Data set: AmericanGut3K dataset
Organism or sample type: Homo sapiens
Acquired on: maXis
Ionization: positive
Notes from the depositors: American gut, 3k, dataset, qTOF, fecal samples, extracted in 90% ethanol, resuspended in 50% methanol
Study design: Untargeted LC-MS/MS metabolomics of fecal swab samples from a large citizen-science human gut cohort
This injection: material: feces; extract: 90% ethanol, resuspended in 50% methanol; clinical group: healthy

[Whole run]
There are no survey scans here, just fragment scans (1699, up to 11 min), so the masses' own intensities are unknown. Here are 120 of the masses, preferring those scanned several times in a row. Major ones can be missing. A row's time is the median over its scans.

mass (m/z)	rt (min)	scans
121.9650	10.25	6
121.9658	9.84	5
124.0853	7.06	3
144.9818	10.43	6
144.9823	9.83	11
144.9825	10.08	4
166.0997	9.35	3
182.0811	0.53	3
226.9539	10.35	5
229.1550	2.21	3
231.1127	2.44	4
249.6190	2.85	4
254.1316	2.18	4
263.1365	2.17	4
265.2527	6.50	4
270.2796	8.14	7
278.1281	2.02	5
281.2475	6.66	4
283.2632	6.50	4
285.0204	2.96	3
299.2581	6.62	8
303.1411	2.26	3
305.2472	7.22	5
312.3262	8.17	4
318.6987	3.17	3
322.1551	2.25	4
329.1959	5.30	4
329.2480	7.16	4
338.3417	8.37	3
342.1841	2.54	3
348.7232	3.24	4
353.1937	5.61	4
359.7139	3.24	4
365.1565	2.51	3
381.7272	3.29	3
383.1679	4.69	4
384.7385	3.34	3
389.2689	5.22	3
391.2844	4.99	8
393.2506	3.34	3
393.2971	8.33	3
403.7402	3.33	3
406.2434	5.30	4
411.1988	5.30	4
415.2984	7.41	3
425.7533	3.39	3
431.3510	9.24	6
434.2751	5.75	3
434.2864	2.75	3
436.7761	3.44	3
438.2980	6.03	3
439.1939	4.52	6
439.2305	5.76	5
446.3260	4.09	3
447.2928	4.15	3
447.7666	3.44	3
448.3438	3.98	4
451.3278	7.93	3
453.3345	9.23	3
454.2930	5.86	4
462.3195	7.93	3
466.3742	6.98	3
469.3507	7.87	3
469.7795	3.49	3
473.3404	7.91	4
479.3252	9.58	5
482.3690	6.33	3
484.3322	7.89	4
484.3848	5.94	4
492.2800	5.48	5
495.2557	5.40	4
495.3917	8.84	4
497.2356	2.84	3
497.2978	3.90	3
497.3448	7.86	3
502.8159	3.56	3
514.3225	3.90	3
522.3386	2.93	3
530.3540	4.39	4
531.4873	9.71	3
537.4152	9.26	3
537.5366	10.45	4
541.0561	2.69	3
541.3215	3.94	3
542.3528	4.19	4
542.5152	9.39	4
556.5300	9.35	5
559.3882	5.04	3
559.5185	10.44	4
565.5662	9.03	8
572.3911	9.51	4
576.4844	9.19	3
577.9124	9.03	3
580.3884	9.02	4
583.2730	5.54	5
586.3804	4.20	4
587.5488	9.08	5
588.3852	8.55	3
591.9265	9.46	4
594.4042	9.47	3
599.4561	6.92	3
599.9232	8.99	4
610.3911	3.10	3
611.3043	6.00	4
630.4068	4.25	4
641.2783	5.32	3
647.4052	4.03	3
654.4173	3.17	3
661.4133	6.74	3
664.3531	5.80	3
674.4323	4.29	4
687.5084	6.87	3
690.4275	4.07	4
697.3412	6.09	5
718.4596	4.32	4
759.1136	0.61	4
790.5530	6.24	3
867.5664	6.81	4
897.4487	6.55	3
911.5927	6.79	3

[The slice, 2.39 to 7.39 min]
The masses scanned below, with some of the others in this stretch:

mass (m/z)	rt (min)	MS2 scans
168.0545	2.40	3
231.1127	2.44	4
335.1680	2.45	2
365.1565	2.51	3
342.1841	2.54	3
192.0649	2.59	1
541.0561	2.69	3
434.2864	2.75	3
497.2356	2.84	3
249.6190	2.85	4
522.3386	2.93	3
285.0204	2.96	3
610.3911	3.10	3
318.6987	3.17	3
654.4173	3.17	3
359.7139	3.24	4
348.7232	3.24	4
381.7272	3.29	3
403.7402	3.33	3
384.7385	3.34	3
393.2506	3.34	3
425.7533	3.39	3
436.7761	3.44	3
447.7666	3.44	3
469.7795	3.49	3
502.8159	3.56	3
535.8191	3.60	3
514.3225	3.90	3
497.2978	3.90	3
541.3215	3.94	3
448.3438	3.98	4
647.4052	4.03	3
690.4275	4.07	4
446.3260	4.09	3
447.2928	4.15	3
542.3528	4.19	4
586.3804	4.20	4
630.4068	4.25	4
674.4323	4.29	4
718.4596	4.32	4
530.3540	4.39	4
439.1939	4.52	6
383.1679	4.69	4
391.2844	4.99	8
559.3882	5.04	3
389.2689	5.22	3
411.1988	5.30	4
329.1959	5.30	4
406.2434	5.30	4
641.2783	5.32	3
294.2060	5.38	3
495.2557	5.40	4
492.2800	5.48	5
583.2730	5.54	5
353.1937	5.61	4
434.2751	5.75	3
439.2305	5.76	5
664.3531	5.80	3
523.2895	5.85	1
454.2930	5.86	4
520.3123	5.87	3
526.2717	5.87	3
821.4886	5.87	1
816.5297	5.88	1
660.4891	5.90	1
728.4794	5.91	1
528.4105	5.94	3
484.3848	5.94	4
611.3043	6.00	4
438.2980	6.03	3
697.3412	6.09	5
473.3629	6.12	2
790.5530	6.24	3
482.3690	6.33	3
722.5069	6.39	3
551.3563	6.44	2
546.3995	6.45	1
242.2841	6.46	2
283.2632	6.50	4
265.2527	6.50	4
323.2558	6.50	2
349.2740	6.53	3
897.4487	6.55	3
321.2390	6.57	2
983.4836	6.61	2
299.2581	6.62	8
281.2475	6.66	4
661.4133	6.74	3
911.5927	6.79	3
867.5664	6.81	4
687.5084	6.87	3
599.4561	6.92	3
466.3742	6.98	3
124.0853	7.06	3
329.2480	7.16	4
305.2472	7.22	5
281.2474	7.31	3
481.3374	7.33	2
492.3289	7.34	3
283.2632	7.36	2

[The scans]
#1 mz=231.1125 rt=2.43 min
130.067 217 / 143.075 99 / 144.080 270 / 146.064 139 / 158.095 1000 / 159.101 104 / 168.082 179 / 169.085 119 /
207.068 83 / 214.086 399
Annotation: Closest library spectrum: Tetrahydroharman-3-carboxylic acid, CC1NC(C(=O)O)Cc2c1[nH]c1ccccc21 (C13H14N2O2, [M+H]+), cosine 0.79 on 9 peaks; too weak to name it. Tentative formulas, best first: C13H15N2O2+, score 0.97. Top candidate: [M+H]+ of C13H14N2O2. Assuming C13H15N2O2+: peaks explained: 214.086 C13H12NO2+, 158.095 C11H12N+, 144.080 C10H10N+. Neutral losses: NH3 to 214.086.

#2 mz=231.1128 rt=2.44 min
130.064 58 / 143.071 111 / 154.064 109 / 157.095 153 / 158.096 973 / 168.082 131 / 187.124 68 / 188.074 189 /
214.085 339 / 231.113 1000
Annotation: [M+H]+ of C13H14N2O2, probably Tetrahydroharman-3-carboxylic acid, CC1NC(C(=O)O)Cc2c1[nH]c1ccccc21. A better scan would help confirm this. (p = 0.77).
Peak formulas, by exact mass: 231.113: C13H15N2O2+ (precursor); 214.085: C13H12NO2+ (loss of NH3); 187.124: C12H15N2+ (loss of CO2); 158.096: C11H12N+ (loss of C2H3NO2); 130.064: C9H8N+ indolylmethyl (quinolinium)
Ranked candidates for C13H14N2O2 [M+H]+: Tetrahydroharman-3-carboxylic acid, CC1NC(C(=O)O)Cc2c1[nH]c1ccccc21, p=0.77; not listed, p=0.23

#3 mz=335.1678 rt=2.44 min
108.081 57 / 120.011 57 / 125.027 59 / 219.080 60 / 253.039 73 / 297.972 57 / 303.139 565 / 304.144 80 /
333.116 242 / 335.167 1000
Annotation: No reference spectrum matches. No confident formula. Low-mass fragments fit 108.081 C7H10N+.

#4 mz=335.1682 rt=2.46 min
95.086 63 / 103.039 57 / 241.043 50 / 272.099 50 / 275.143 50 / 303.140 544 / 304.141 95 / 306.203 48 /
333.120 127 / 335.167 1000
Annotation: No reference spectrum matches. No confident formula. Low-mass fragments fit 103.039 C4H7O3+, 95.086 C7H11+.

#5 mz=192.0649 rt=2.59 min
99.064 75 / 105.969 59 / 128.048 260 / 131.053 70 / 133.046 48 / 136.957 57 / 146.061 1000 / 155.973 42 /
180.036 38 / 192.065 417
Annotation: Likely formula C10H9NO3 ([M+H]+, ion C10H10NO3+). (p = 0.97).
Peak formulas, by exact mass: 192.065: C10H10NO3+ (precursor); 146.061: C9H8NO+ (loss of CH2O2)
Ranked candidates for C10H9NO3 [M+H]+: (2-oxo-2,3-dihydro-1H-indol-3-yl)acetic acid, O=C(O)CC1C(O)=Nc2ccccc21, p=0.35; 2-(3-hydroxy-2H-isoindol-1-yl)acetic acid, O=C(O)Cc1[nH]c(O)c2ccccc12, p=0.05; not listed, p=0.60

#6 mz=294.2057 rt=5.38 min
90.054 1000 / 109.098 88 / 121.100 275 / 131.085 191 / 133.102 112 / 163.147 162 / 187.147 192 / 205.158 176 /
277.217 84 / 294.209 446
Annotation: [M+H]+ of C17H27NO3. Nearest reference: FA 14:3 amide of alanine; the fit is partial. The chain is known only by its carbons and double bonds. Belongs to N-acyl amide.
Peak formulas, by exact mass: 294.209: C17H28NO3+ (precursor); 205.158: C14H21O+ (loss of C3H7NO2); 187.147: C14H19+ (loss of C3H9NO3); 163.147: C12H19+ (loss of C5H9NO3); 133.102: C10H13+ (loss of C7H15NO3); 131.085: C10H11+ (loss of C7H17NO3); 121.100: C9H13+ (loss of C8H15NO3); 90.054: C3H8NO2+

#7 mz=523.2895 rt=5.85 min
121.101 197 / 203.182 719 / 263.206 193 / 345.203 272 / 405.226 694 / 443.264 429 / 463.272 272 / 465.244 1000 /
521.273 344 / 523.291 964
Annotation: Likely formula C26H44O9 ([M+Na]+, ion C26H44NaO9+). (p = 0.84).
Peak formulas, by exact mass: 523.291: C26H44NaO9+ (precursor); 465.244: C23H38NaO8+ (loss of C3H6O); 443.264: C23H39O8+ (loss of C3H5NaO); 345.203: C19H30NaO4+ (loss of C7H14O5); 121.101: C9H13+

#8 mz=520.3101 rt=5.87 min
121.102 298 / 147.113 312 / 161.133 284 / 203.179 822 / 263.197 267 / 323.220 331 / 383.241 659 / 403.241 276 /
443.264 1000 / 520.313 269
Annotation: Best ion formula, uncertain: C25H46NO10+. A better scan would help confirm this. (p = 0.80).
Peak formulas, by exact mass: 520.313: C25H46NO10+ (precursor); 443.264: C23H39O8+ (loss of C2H7NO2); 383.241: C21H35O6+ (loss of C4H11NO4); 323.220: C19H31O4+ (loss of C6H15NO6); 203.179: C15H23+; 161.133: C12H17+

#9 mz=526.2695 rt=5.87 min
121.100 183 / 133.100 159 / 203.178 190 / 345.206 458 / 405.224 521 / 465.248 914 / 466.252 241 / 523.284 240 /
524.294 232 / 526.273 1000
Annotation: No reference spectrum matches. No confident formula. Low-mass fragments fit 121.100 C9H13+.

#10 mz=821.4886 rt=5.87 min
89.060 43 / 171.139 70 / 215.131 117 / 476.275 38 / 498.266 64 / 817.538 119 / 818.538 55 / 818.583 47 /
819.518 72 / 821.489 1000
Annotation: Best ion formula, uncertain: C39H74NaO16+. Another ion of the same compound would help confirm this.

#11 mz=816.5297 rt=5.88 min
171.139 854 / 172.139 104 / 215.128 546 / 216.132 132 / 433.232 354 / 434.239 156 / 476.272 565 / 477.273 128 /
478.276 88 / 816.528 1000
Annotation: Best ion formula, uncertain: C39H78NO16+. A better scan would help confirm this. (p = 0.87).
Peak formulas, by exact mass: 816.528: C39H78NO16+ (precursor); 476.272: C19H42NO12+; 433.232: C20H35NO9+•; 215.128: C11H19O4+; 171.139: C10H19O2+

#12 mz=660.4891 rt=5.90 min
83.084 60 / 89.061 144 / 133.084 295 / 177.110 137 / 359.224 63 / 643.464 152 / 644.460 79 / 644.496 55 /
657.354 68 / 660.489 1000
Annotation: Best ion formula, uncertain: C32H70NO12+. A better scan would help confirm this.

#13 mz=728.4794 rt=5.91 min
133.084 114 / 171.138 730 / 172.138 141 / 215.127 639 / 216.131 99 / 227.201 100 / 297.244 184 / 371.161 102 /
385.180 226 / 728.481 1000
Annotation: Best ion formula, uncertain: C35H70NO14+. (p = 0.57).
Peak formulas, by exact mass: 728.481: C35H70NO14+ (precursor); 385.180: C26H25O3+; 297.244: C18H33O3+; 227.201: C14H27O2+; 215.127: C11H19O4+; 171.138: C10H19O2+

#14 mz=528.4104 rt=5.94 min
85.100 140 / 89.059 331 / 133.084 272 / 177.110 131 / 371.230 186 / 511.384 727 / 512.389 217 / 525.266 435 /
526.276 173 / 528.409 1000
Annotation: Likely formula C26H54O9 ([M+NH4]+, ion C26H58NO9+).

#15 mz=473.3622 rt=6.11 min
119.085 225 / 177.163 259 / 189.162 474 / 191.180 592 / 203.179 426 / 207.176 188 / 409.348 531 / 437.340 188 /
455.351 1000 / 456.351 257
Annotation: Composition C30H49O4+; not identified further. (p = 1.00). Likely class: Prenol lipids.
Peak formulas, by exact mass: 455.351: C30H47O3+ (loss of H2O); 437.340: C30H45O2+ (loss of 2 H2O); 409.348: C29H45O+ (loss of CH2O2 + H2O); 203.179: C15H23+; 191.180: C14H23+; 189.162: C14H21+; 177.163: C13H21+; 119.085: C9H11+

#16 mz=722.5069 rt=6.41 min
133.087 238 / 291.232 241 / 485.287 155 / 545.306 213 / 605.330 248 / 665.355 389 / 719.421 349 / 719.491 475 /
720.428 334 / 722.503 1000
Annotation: Composition C37H72NO12+; not identified further. A better scan would help confirm this.

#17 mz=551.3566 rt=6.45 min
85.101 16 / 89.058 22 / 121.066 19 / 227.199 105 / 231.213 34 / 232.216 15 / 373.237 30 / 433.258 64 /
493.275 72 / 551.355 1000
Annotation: Best ion formula, uncertain: C29H52NaO8+. Another ion of the same compound would help confirm this.

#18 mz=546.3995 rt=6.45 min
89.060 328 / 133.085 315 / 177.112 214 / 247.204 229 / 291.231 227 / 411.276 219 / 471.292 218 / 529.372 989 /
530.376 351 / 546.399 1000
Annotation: Likely formula C29H52O8 ([M+NH4]+, ion C29H56NO8+). (p = 0.93).
Peak formulas, by exact mass: 546.399: C29H56NO8+ (precursor); 529.372: C29H53O8+ (loss of NH3); 291.231: C19H31O2+; 247.204: C17H27O+
Ranked candidates for C29H52O8 [M+NH4]+: CCCCCCCCCc1ccc(OCCOCCOCCOCCOCCOCCOCCO)cc1, p=0.44; CCCCCCC(C)(C)c1ccc(OCCOCCOCCOCCOCCOCCOCCO)cc1, p=0.17; CCCCCCCCCc1ccccc1OCCOCCOCCOCCOCCOCCOCCO, p=0.03; not listed, p=0.36

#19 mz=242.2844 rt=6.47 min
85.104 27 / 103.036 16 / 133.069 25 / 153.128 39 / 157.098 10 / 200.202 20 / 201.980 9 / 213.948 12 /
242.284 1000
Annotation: Best ion formula, uncertain: C16H36N+.

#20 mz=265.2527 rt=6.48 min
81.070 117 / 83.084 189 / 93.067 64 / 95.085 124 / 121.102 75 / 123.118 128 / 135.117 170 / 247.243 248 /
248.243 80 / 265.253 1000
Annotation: Composition C18H33O+; not identified further. A better scan would help confirm this.

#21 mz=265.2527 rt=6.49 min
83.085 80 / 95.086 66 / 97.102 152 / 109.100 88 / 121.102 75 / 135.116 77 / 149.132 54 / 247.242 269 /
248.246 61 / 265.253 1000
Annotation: Composition C18H33O+; not identified further. (p = 1.00). Likely class: Fatty Acyls.
Peak formulas, by exact mass: 265.253: C18H33O+ (precursor); 247.242: C18H31+ (loss of H2O); 149.132: C11H17+ (loss of C7H16O); 135.116: C10H15+ (loss of C8H18O); 97.102: C7H13+ (loss of C11H20O); 95.086: C7H11+ (loss of C11H22O); 83.085: C6H11+ (loss of C12H22O)

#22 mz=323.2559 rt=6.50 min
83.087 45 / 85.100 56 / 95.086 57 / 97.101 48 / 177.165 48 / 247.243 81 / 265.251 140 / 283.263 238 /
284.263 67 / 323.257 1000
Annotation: Best ion formula, uncertain: C18H36NaO3+. (p = 0.85).
Peak formulas, by exact mass: 323.257: C18H36NaO3+ (precursor); 283.263: C18H35O2+ (loss of HNaO); 247.243: C18H31+; 97.101: C7H13+; 95.086: C7H11+

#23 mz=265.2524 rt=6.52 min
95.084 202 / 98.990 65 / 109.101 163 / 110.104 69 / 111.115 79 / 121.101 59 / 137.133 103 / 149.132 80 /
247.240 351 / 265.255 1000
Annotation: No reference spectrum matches. No confident formula. Low-mass fragments fit 149.132 C11H17+, 121.101 C9H13+, 109.101 C8H13+.

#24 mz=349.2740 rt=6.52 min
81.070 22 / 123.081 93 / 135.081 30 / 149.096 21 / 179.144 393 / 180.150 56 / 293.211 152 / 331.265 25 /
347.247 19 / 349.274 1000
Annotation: Composition C22H37O3+; not identified further. A better scan would help confirm this.

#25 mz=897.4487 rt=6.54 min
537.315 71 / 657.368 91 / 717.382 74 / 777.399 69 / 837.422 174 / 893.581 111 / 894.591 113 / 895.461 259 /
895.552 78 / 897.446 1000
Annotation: Best ion formula, uncertain: C43H70NaO18+. A better scan would help confirm this. (p = 0.71).
Peak formulas, by exact mass: 897.446: C43H70NaO18+ (precursor); 837.422: C41H66NaO16+ (loss of C2H4O2); 777.399: C39H62NaO14+ (loss of C4H8O4); 717.382: C37H58NaO12+ (loss of C6H12O6); 537.315: C31H46NaO6+

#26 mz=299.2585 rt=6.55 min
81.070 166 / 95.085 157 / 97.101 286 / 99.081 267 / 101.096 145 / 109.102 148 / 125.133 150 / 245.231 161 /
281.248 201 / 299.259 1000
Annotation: Composition C18H35O3+; not identified further. A better scan would help confirm this.

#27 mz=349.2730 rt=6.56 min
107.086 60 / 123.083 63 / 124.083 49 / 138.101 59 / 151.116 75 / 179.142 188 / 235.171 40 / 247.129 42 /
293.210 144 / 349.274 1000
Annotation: Best ion formula, uncertain: C22H37O3+.

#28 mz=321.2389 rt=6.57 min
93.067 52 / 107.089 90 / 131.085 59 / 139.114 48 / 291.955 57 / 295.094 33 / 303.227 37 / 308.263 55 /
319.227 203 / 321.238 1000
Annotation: Best ion formula, uncertain: C18H34NaO3+. A better scan would help confirm this.

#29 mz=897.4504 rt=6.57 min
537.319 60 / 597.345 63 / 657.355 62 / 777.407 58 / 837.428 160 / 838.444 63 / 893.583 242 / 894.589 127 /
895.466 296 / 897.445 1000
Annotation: Best ion formula, uncertain: C43H70NaO18+. A better scan would help confirm this.

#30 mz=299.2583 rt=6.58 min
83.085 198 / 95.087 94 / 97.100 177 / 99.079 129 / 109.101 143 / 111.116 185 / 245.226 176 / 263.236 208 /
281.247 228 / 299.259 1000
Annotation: Composition C18H35O3+; not identified further. (p = 1.00).
Peak formulas, by exact mass: 299.259: C18H35O3+ (precursor); 281.247: C18H33O2+ (loss of H2O); 263.236: C18H31O+ (loss of 2 H2O); 245.226: C18H29+ (loss of 3 H2O); 111.116: C8H15+ (loss of C10H20O3); 109.101: C8H13+ (loss of C10H22O3); 97.100: C7H13+; 83.085: C6H11+

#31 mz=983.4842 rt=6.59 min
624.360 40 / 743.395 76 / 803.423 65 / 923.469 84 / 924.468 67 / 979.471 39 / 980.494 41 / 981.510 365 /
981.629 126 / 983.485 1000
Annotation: Best ion formula, uncertain: C47H76NaO20+. A better scan would help confirm this.

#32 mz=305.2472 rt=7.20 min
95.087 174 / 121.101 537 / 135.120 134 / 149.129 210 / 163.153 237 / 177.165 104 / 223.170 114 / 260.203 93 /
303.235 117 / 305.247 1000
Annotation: Likely formula C20H32O2 ([M+H]+, ion C20H33O2+).

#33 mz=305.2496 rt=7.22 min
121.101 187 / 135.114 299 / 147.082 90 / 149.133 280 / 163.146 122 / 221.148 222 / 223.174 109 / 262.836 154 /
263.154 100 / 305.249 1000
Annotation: Composition C20H33O2+; not identified further. A better scan would help confirm this.

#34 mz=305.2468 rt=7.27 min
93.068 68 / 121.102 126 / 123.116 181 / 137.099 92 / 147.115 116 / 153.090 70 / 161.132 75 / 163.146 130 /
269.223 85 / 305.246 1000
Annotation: Composition C20H33O2+; not identified further.

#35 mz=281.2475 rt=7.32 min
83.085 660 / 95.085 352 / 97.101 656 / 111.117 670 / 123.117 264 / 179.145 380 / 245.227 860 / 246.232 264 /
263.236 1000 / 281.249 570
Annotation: Likely formula C18H32O2 ([M+H]+, ion C18H33O2+). (p = 0.81).
Peak formulas, by exact mass: 281.249: C18H33O2+ (precursor); 263.236: C18H31O+ (loss of H2O); 245.227: C18H29+ (loss of 2 H2O); 123.117: C9H15+ (loss of C9H18O2); 111.117: C8H15+ (loss of C10H18O2); 97.101: C7H13+ (loss of C11H20O2); 95.085: C7H11+ (loss of C11H22O2); 83.085: C6H11+ (loss of C12H22O2)

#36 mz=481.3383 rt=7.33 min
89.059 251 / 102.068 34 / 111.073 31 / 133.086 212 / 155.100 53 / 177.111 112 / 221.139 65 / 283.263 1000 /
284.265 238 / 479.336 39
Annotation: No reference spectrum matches. Tentative formulas, best first: C24H49O9+, score 0.37. Low-mass fragments fit 133.086 C6H13O3+, 89.059 C4H9O2+. Often a marker: 133.086 (polyethylene glycol unit), 89.059 (polyethylene glycol unit); isomers are possible.

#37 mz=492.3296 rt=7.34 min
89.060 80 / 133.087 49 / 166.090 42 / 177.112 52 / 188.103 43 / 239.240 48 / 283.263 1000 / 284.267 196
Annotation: Best ion formula, uncertain: C28H46NO6+. A better scan would help confirm this. (p = 0.74).
Peak formulas, by exact mass: 283.263: C18H35O2+

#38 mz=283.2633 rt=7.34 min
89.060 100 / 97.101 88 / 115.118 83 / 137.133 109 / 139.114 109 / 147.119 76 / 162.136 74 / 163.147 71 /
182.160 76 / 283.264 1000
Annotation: Best ion formula, uncertain: C18H35O2+.

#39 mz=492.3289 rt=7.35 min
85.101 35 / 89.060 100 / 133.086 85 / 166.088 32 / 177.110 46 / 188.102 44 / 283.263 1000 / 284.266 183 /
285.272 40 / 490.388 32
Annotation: Best ion formula, uncertain: C28H46NO6+. A better scan would help confirm this. (p = 0.69).
Peak formulas, by exact mass: 283.263: C18H35O2+

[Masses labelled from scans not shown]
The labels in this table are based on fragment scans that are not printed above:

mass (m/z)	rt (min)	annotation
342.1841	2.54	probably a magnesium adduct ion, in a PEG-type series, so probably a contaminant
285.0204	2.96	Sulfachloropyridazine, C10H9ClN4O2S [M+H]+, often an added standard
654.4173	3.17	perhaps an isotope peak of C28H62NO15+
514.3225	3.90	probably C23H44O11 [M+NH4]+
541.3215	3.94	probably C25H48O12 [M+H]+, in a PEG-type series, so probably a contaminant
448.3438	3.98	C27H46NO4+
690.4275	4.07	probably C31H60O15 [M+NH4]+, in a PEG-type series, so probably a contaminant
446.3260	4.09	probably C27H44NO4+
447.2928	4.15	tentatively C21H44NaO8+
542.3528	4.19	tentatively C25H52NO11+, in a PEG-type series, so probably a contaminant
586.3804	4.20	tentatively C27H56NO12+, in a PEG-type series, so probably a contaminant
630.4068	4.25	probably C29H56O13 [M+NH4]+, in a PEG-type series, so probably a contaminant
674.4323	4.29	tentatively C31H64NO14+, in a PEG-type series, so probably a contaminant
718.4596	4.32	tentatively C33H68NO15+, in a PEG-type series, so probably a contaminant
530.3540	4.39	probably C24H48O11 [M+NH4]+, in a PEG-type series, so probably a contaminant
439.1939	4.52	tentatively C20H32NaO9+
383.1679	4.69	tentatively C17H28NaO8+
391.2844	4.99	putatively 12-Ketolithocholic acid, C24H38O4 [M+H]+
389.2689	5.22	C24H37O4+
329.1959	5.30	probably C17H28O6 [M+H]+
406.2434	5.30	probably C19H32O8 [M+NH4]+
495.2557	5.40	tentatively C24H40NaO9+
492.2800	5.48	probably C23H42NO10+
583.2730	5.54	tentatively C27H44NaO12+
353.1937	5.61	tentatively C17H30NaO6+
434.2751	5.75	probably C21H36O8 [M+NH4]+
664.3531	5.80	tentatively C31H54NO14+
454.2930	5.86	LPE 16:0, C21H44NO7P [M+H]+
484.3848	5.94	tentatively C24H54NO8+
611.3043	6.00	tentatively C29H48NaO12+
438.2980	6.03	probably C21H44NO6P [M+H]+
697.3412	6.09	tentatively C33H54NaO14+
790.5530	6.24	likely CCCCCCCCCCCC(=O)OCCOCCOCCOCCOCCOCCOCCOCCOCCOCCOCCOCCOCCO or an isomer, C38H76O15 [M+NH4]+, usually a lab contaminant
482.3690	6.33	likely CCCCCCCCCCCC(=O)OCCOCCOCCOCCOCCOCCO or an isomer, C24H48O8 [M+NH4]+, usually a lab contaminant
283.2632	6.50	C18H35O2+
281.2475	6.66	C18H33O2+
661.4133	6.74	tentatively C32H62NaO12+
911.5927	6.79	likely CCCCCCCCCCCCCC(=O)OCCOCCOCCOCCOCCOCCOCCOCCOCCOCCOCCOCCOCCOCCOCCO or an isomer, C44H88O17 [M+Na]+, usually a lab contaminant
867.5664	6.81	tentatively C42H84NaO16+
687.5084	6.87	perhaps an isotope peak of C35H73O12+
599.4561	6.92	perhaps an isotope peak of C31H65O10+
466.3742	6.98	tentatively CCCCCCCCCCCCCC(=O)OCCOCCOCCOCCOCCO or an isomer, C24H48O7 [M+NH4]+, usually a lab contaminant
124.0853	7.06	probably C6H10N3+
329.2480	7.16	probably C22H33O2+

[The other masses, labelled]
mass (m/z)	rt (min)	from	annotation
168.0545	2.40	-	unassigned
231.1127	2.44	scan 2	likely Tetrahydroharman-3-carboxylic acid, C13H14N2O2 [M+H]+
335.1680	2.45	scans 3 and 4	unassigned
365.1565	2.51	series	probably a PEG-type polymer or detergent, one of a series with steps of C2H4O
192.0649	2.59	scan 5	probably C10H9NO3 [M+H]+
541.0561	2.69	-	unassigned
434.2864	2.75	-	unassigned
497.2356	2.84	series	probably a PEG-type polymer or detergent, one of a series with steps of C2H4O
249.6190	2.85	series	probably a PEG-type polymer or detergent, one of a series with steps of C2H4O
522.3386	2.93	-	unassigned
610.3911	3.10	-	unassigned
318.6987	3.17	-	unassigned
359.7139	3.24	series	probably a PEG-type polymer or detergent, one of a series with steps of C2H4O
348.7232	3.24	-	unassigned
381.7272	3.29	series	probably a PEG-type polymer or detergent, one of a series with steps of C2H4O
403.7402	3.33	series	probably a PEG-type polymer or detergent, one of a series with steps of C2H4O
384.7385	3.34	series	probably a PEG-type polymer or detergent, one of a series with steps of C2H4O
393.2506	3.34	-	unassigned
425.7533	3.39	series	probably a PEG-type polymer or detergent, one of a series with steps of C2H4O
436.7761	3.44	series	probably a PEG-type polymer or detergent, one of a series with steps of C2H4O
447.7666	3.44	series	probably a PEG-type polymer or detergent, one of a series with steps of C2H4O
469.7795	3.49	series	probably a PEG-type polymer or detergent, one of a series with steps of C2H4O
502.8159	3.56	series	probably a PEG-type polymer or detergent, one of a series with steps of C2H4O
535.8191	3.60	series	probably a PEG-type polymer or detergent, one of a series with steps of C2H4O
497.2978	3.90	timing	probably [M+H]+ of the molecule that gives 514.3225 (C23H44O11)
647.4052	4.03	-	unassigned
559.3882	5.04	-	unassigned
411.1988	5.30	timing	probably [M+Na]+ of the molecule that gives 406.2434 (C19H32O8)
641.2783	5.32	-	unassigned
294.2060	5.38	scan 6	tentatively FA 14:3 amide of alanine or an isomer, C17H27NO3 [M+H]+
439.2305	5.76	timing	probably [M+Na]+ of the molecule that gives 434.2751 (C21H36O8)
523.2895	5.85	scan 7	probably C26H44O9 [M+Na]+
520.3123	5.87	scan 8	tentatively C25H46NO10+
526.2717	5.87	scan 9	unassigned
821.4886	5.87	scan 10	tentatively C39H74NaO16+
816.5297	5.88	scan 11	tentatively C39H78NO16+
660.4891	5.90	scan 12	tentatively C32H70NO12+
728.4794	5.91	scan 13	tentatively C35H70NO14+
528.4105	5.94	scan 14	probably C26H54O9 [M+NH4]+
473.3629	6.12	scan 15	C30H49O4+
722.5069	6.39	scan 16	probably C37H72NO12+
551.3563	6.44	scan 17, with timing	probably [M+Na]+ of the molecule that gives 546.3995 (C29H52O8)
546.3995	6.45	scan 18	probably C29H52O8 [M+NH4]+
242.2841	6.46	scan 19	tentatively C16H36N+
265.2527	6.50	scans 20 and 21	probably C18H33O+
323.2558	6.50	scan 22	tentatively C18H36NaO3+
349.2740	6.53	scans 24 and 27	probably C22H37O3+
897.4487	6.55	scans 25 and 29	tentatively C43H70NaO18+
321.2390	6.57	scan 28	tentatively C18H34NaO3+
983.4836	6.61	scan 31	tentatively C47H76NaO20+
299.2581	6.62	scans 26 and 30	probably C18H35O3+
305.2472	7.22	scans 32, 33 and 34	probably C20H32O2 [M+H]+
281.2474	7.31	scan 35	probably C18H32O2 [M+H]+
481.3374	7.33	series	probably a PEG-type polymer or detergent, one of a series with steps of C2H4O
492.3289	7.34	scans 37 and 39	tentatively C28H46NO6+
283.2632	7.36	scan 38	tentatively C18H35O2+

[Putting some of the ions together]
- At 3.90 min, 2 masses probably come from one molecule, C23H44O11: 514.3225 [M+NH4]+ and 497.2978 [M+H]+.
- At 5.30 min, 2 masses probably come from one molecule, C19H32O8: 406.2434 [M+NH4]+ and 411.1988 [M+Na]+.
- At 5.75 min, 2 masses probably come from one molecule, C21H36O8: 434.2751 [M+NH4]+ and 439.2305 [M+Na]+.
- At 6.45 min, 2 masses probably come from one molecule, C29H52O8: 546.3995 [M+NH4]+ and 551.3563 [M+Na]+.